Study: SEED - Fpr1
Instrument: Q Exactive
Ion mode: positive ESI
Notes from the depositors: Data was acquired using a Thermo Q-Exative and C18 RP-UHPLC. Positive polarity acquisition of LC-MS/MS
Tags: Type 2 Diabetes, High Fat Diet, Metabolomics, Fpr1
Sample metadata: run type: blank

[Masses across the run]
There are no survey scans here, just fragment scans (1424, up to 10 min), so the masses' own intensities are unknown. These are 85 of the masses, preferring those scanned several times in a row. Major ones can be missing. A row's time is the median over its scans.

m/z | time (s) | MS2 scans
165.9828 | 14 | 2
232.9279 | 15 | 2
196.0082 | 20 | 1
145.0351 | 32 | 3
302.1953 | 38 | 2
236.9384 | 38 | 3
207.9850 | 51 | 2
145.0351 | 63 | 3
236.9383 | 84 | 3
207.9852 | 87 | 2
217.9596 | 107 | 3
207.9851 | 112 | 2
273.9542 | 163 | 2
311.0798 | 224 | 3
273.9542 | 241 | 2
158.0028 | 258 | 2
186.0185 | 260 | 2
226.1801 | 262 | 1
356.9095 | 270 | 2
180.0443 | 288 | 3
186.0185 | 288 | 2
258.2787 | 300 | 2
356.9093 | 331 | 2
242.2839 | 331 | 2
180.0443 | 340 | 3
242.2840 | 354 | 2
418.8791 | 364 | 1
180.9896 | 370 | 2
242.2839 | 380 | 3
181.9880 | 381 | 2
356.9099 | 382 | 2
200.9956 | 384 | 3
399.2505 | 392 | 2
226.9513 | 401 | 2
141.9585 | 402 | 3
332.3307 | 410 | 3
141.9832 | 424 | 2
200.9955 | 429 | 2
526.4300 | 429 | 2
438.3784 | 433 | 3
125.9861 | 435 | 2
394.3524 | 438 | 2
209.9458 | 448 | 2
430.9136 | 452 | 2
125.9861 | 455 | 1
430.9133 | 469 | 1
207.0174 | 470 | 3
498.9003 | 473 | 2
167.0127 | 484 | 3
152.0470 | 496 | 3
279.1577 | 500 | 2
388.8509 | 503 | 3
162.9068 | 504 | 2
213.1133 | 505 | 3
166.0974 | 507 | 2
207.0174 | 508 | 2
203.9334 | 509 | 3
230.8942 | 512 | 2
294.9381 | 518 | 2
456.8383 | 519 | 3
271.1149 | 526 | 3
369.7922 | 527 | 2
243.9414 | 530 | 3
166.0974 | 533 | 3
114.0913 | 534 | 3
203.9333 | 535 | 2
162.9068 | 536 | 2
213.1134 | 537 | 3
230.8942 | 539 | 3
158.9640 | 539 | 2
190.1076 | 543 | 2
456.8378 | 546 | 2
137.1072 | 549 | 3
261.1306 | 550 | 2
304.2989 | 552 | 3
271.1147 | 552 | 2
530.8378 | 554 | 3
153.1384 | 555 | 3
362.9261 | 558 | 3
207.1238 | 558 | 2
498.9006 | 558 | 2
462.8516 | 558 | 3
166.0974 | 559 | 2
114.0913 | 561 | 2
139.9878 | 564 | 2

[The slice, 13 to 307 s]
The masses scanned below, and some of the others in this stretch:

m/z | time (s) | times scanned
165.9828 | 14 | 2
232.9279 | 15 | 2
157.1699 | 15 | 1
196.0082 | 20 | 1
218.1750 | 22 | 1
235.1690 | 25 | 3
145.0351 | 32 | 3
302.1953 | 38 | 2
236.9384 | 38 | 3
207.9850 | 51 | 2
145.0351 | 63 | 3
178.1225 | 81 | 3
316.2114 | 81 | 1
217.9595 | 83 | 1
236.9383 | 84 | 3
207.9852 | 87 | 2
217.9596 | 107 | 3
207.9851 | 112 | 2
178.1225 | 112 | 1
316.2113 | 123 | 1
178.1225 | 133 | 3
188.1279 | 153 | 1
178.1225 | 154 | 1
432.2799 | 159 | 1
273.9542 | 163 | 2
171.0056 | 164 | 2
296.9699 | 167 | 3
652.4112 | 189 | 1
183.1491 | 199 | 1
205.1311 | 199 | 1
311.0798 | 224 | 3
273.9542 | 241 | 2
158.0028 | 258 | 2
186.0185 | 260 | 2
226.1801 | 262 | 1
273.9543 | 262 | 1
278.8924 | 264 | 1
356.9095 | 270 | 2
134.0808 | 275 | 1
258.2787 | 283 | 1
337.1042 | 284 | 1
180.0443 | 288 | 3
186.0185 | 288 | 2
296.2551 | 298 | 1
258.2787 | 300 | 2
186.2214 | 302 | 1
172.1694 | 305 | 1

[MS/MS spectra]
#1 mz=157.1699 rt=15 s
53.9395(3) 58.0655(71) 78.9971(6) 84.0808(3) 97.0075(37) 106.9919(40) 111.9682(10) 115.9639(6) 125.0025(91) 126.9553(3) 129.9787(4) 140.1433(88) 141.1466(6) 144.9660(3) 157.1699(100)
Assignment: The ion is C9H21N2+.

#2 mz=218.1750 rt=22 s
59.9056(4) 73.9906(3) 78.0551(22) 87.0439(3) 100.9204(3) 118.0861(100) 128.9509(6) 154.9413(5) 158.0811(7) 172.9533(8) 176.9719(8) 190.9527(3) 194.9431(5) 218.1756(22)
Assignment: C11H24NO3+; most likely C11H23NO3 as [M+H]+. No structure assigned. Confidence 0.89.
Peak assignments: 218.1756: C11H24NO3+ precursor; 118.0861: C5H12NO2+; 78.0551: C2H8NO2+

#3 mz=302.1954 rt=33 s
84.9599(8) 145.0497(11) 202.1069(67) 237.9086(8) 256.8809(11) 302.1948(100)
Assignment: The ion is C15H28NO5+. Confidence 0.91.
Peak assignments: 302.1948: C15H28NO5+ precursor; 202.1069: C9H16NO4+; 145.0497: C6H9O4+
Chance of each structure for C15H27NO5 [M+H]+: CC1(C)CC(O)CC(C)(C)N1CCOC(=O)CCOC=O: 0.15; CC1(C)CC(O)CC(C)(C)N1CCOC(=O)CCC(=O)O: 0.05; OC1C2OCCCOC(C(CNC3CCCCC3)O2)C1O: 0.03; none of these: 0.77

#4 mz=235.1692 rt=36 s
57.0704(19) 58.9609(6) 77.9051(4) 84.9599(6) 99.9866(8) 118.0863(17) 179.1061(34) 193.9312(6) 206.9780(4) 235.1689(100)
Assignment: The ion is C15H23O2+. Confidence 1.00.
Peak assignments: 235.1689: C15H23O2+ precursor; 179.1061: C11H15O2+; 57.0704: C4H9+

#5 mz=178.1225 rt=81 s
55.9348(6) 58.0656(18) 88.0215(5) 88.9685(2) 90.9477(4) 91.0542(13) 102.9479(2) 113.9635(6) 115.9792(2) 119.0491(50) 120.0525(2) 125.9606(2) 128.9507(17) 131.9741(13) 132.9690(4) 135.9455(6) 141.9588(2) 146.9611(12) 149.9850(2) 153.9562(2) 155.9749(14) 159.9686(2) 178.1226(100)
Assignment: The ion is C11H16NO+. Confidence 1.00.
Peak assignments: 178.1226: C11H16NO+ precursor; 119.0491: C8H7O+; 91.0542: C7H7+; 58.0656: C3H8N+
Chance of each structure for C11H16NO [M]+: (2-formylphenyl)methyl-trimethylazanium, C[N+](C)(C)Cc1ccccc1C=O: 0.28; trimethyl(phenacyl)azanium, C[N+](C)(C)CC(=O)c1ccccc1: 0.17; (3-formylphenyl)methyl-trimethylazanium, C[N+](C)(C)Cc1cccc(C=O)c1: 0.11; (4-formylphenyl)methyl-trimethylazanium, C[N+](C)(C)Cc1ccc(C=O)cc1: 0.07; none of these: 0.37

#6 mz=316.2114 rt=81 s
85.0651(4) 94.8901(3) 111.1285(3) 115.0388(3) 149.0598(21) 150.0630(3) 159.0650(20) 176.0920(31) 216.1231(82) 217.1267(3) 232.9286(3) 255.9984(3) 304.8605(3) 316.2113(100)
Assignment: Tentatively COC(=O)CCC(=O)OCCN1C(C)(C)CC(O)CC1(C)C (C16H29NO5, [M+H]+). Confidence 0.62.
Peak assignments: 316.2113: C16H30NO5+ precursor; 216.1231: C10H18NO4+; 176.0920: C7H14NO4+; 159.0650: C7H11O4+; 149.0598: C9H9O2+; 85.0651: C5H9O+
Chance of each structure for C16H29NO5 [M+H]+: COC(=O)CCC(=O)OCCN1C(C)(C)CC(O)CC1(C)C: 0.62; C=C(CC(=O)OC)OOCCN1C(C)(C)CC(O)CC1(C)C: 0.06; COC(=O)CCC(=O)OCCN1C(C)(C)CCC(O)C1(C)C: 0.03; none of these: 0.29

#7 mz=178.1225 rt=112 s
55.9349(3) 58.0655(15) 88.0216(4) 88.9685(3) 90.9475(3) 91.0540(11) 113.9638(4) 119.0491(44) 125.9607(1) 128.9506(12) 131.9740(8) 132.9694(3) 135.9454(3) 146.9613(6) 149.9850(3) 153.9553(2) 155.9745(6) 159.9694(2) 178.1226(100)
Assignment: The ion is C11H16NO+. Confidence 1.00.
Peak assignments: 178.1226: C11H16NO+ precursor; 119.0491: C8H7O+; 91.0540: C7H7+; 58.0655: C3H8N+
Chance of each structure for C11H16NO [M]+: (2-formylphenyl)methyl-trimethylazanium, C[N+](C)(C)Cc1ccccc1C=O: 0.28; trimethyl(phenacyl)azanium, C[N+](C)(C)CC(=O)c1ccccc1: 0.17; (3-formylphenyl)methyl-trimethylazanium, C[N+](C)(C)Cc1cccc(C=O)c1: 0.11; (4-formylphenyl)methyl-trimethylazanium, C[N+](C)(C)Cc1ccc(C=O)cc1: 0.07; none of these: 0.37

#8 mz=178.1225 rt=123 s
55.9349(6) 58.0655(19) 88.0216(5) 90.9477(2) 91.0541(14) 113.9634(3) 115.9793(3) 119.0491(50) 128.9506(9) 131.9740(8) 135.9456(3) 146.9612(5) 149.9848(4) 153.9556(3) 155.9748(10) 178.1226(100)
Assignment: The ion is C11H16NO+. Confidence 1.00.
Peak assignments: 178.1226: C11H16NO+ precursor; 119.0491: C8H7O+; 91.0541: C7H7+; 58.0655: C3H8N+
Chance of each structure for C11H16NO [M]+: (2-formylphenyl)methyl-trimethylazanium, C[N+](C)(C)Cc1ccccc1C=O: 0.28; trimethyl(phenacyl)azanium, C[N+](C)(C)CC(=O)c1ccccc1: 0.17; (3-formylphenyl)methyl-trimethylazanium, C[N+](C)(C)Cc1cccc(C=O)c1: 0.11; (4-formylphenyl)methyl-trimethylazanium, C[N+](C)(C)Cc1ccc(C=O)cc1: 0.07; none of these: 0.37

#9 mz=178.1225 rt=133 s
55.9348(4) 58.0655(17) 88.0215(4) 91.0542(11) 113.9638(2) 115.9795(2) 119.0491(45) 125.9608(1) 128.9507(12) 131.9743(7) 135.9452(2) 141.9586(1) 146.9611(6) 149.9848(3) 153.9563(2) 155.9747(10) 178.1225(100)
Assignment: The ion is C11H16NO+. Confidence 1.00.
Peak assignments: 178.1225: C11H16NO+ precursor; 119.0491: C8H7O+; 91.0542: C7H7+; 58.0655: C3H8N+
Chance of each structure for C11H16NO [M]+: (2-formylphenyl)methyl-trimethylazanium, C[N+](C)(C)Cc1ccccc1C=O: 0.28; trimethyl(phenacyl)azanium, C[N+](C)(C)CC(=O)c1ccccc1: 0.17; (3-formylphenyl)methyl-trimethylazanium, C[N+](C)(C)Cc1cccc(C=O)c1: 0.11; (4-formylphenyl)methyl-trimethylazanium, C[N+](C)(C)Cc1ccc(C=O)cc1: 0.07; none of these: 0.37

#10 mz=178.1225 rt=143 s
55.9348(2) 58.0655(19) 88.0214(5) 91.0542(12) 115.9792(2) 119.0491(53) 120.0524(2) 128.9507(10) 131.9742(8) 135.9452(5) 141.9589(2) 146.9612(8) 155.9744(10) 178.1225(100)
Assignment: The ion is C11H16NO+. Confidence 1.00.
Peak assignments: 178.1225: C11H16NO+ precursor; 119.0491: C8H7O+; 91.0542: C7H7+; 58.0655: C3H8N+
Chance of each structure for C11H16NO [M]+: (2-formylphenyl)methyl-trimethylazanium, C[N+](C)(C)Cc1ccccc1C=O: 0.28; trimethyl(phenacyl)azanium, C[N+](C)(C)CC(=O)c1ccccc1: 0.17; (3-formylphenyl)methyl-trimethylazanium, C[N+](C)(C)Cc1cccc(C=O)c1: 0.11; (4-formylphenyl)methyl-trimethylazanium, C[N+](C)(C)Cc1ccc(C=O)cc1: 0.07; none of these: 0.37

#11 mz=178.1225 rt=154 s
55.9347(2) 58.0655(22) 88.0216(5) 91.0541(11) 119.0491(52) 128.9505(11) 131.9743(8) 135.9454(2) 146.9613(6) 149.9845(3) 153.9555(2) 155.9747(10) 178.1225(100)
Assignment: The ion is C11H16NO+. Confidence 1.00.
Peak assignments: 178.1225: C11H16NO+ precursor; 119.0491: C8H7O+; 91.0541: C7H7+; 58.0655: C3H8N+
Chance of each structure for C11H16NO [M]+: (2-formylphenyl)methyl-trimethylazanium, C[N+](C)(C)Cc1ccccc1C=O: 0.28; trimethyl(phenacyl)azanium, C[N+](C)(C)CC(=O)c1ccccc1: 0.17; (3-formylphenyl)methyl-trimethylazanium, C[N+](C)(C)Cc1cccc(C=O)c1: 0.11; (4-formylphenyl)methyl-trimethylazanium, C[N+](C)(C)Cc1ccc(C=O)cc1: 0.07; none of these: 0.37

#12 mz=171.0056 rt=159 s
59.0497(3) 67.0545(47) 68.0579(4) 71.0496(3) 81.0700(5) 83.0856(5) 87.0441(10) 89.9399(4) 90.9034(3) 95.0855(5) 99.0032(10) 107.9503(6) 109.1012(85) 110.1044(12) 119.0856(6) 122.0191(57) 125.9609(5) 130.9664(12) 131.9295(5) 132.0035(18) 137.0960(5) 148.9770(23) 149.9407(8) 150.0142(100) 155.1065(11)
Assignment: Best ion formula, uncertain: C8H4NaO3+. Another ion of the same compound would help confirm this. Much of the strong signal is not assigned to this ion.

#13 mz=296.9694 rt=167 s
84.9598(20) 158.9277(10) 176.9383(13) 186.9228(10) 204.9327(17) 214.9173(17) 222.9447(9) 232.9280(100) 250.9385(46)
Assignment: Likely inorganic or metal-containing ion. Confidence 0.80.

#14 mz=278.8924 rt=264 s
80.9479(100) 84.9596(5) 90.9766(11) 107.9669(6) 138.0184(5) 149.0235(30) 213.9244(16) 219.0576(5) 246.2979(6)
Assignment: Likely inorganic or metal-containing ion. Confidence 0.80.

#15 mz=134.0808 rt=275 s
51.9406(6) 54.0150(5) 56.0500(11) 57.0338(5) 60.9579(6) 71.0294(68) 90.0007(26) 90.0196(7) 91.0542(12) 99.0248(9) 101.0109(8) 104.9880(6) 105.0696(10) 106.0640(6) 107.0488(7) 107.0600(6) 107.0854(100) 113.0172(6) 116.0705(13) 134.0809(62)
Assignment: Neutral losses: H2O to 116.0705. No formula scored well. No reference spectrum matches.

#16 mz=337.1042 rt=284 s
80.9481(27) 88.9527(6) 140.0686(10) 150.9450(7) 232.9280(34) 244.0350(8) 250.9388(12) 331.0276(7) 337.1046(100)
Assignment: Best ion formula, uncertain: C18H18NaO5+. Another ion of the same compound would help confirm this.

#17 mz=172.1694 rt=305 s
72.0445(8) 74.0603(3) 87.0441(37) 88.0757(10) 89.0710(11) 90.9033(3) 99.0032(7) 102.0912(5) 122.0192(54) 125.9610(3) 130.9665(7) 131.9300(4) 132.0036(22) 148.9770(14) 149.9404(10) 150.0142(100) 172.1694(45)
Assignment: Best ion formula, uncertain: C10H22NO+. The call may need more than this one scan. Much of the strong signal is not assigned to this ion.

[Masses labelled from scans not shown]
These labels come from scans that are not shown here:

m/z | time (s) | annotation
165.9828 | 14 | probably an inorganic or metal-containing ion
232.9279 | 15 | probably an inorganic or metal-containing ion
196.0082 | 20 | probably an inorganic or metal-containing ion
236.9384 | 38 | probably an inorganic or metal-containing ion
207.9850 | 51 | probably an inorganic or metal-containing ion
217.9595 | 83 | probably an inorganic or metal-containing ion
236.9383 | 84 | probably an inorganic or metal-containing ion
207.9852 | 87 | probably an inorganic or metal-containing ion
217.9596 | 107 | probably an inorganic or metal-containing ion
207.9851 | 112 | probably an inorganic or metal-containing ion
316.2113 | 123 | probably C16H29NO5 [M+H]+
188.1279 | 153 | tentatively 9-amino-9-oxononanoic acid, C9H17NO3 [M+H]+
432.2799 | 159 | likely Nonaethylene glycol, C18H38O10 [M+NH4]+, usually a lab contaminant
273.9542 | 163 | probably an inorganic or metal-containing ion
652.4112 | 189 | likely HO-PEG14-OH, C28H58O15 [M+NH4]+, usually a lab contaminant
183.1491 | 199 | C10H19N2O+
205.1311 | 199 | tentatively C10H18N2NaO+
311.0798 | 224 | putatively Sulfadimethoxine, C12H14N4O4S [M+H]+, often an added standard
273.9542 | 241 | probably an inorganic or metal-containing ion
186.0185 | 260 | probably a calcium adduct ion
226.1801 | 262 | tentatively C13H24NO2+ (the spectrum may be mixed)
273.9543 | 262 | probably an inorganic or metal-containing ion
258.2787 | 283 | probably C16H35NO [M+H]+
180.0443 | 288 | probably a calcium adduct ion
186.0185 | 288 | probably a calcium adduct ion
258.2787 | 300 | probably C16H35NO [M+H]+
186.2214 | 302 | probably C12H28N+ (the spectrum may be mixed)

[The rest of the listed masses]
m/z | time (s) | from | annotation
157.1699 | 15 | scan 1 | probably C9H21N2+
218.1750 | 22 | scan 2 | probably C11H23NO3 [M+H]+
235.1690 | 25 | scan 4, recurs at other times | C15H23O2+ (perhaps background, or a peak's tail)
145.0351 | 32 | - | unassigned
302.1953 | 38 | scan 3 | C15H28NO5+
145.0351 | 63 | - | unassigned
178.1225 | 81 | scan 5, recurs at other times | C11H16NO+ (perhaps background, or a peak's tail)
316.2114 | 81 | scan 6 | tentatively COC(=O)CCC(=O)OCCN1C(C)(C)CC(O)CC1(C)C, C16H29NO5 [M+H]+, usually a lab contaminant
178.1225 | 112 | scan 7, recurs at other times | C11H16NO+ (perhaps background, or a peak's tail)
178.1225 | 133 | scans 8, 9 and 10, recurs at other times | C11H16NO+ (perhaps background, or a peak's tail)
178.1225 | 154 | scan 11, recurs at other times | C11H16NO+ (perhaps background, or a peak's tail)
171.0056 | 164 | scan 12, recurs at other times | tentatively C8H4NaO3+ (the spectrum may be mixed) (perhaps background, or a peak's tail)
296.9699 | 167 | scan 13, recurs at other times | probably an inorganic or metal-containing ion (perhaps background, or a peak's tail)
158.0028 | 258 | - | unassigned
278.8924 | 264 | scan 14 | probably an inorganic or metal-containing ion
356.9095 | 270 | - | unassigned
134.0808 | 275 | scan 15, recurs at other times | unassigned (perhaps background, or a peak's tail)
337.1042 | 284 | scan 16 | tentatively C18H18NaO5+
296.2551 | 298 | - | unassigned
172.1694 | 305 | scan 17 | tentatively C10H22NO+ (the spectrum may be mixed)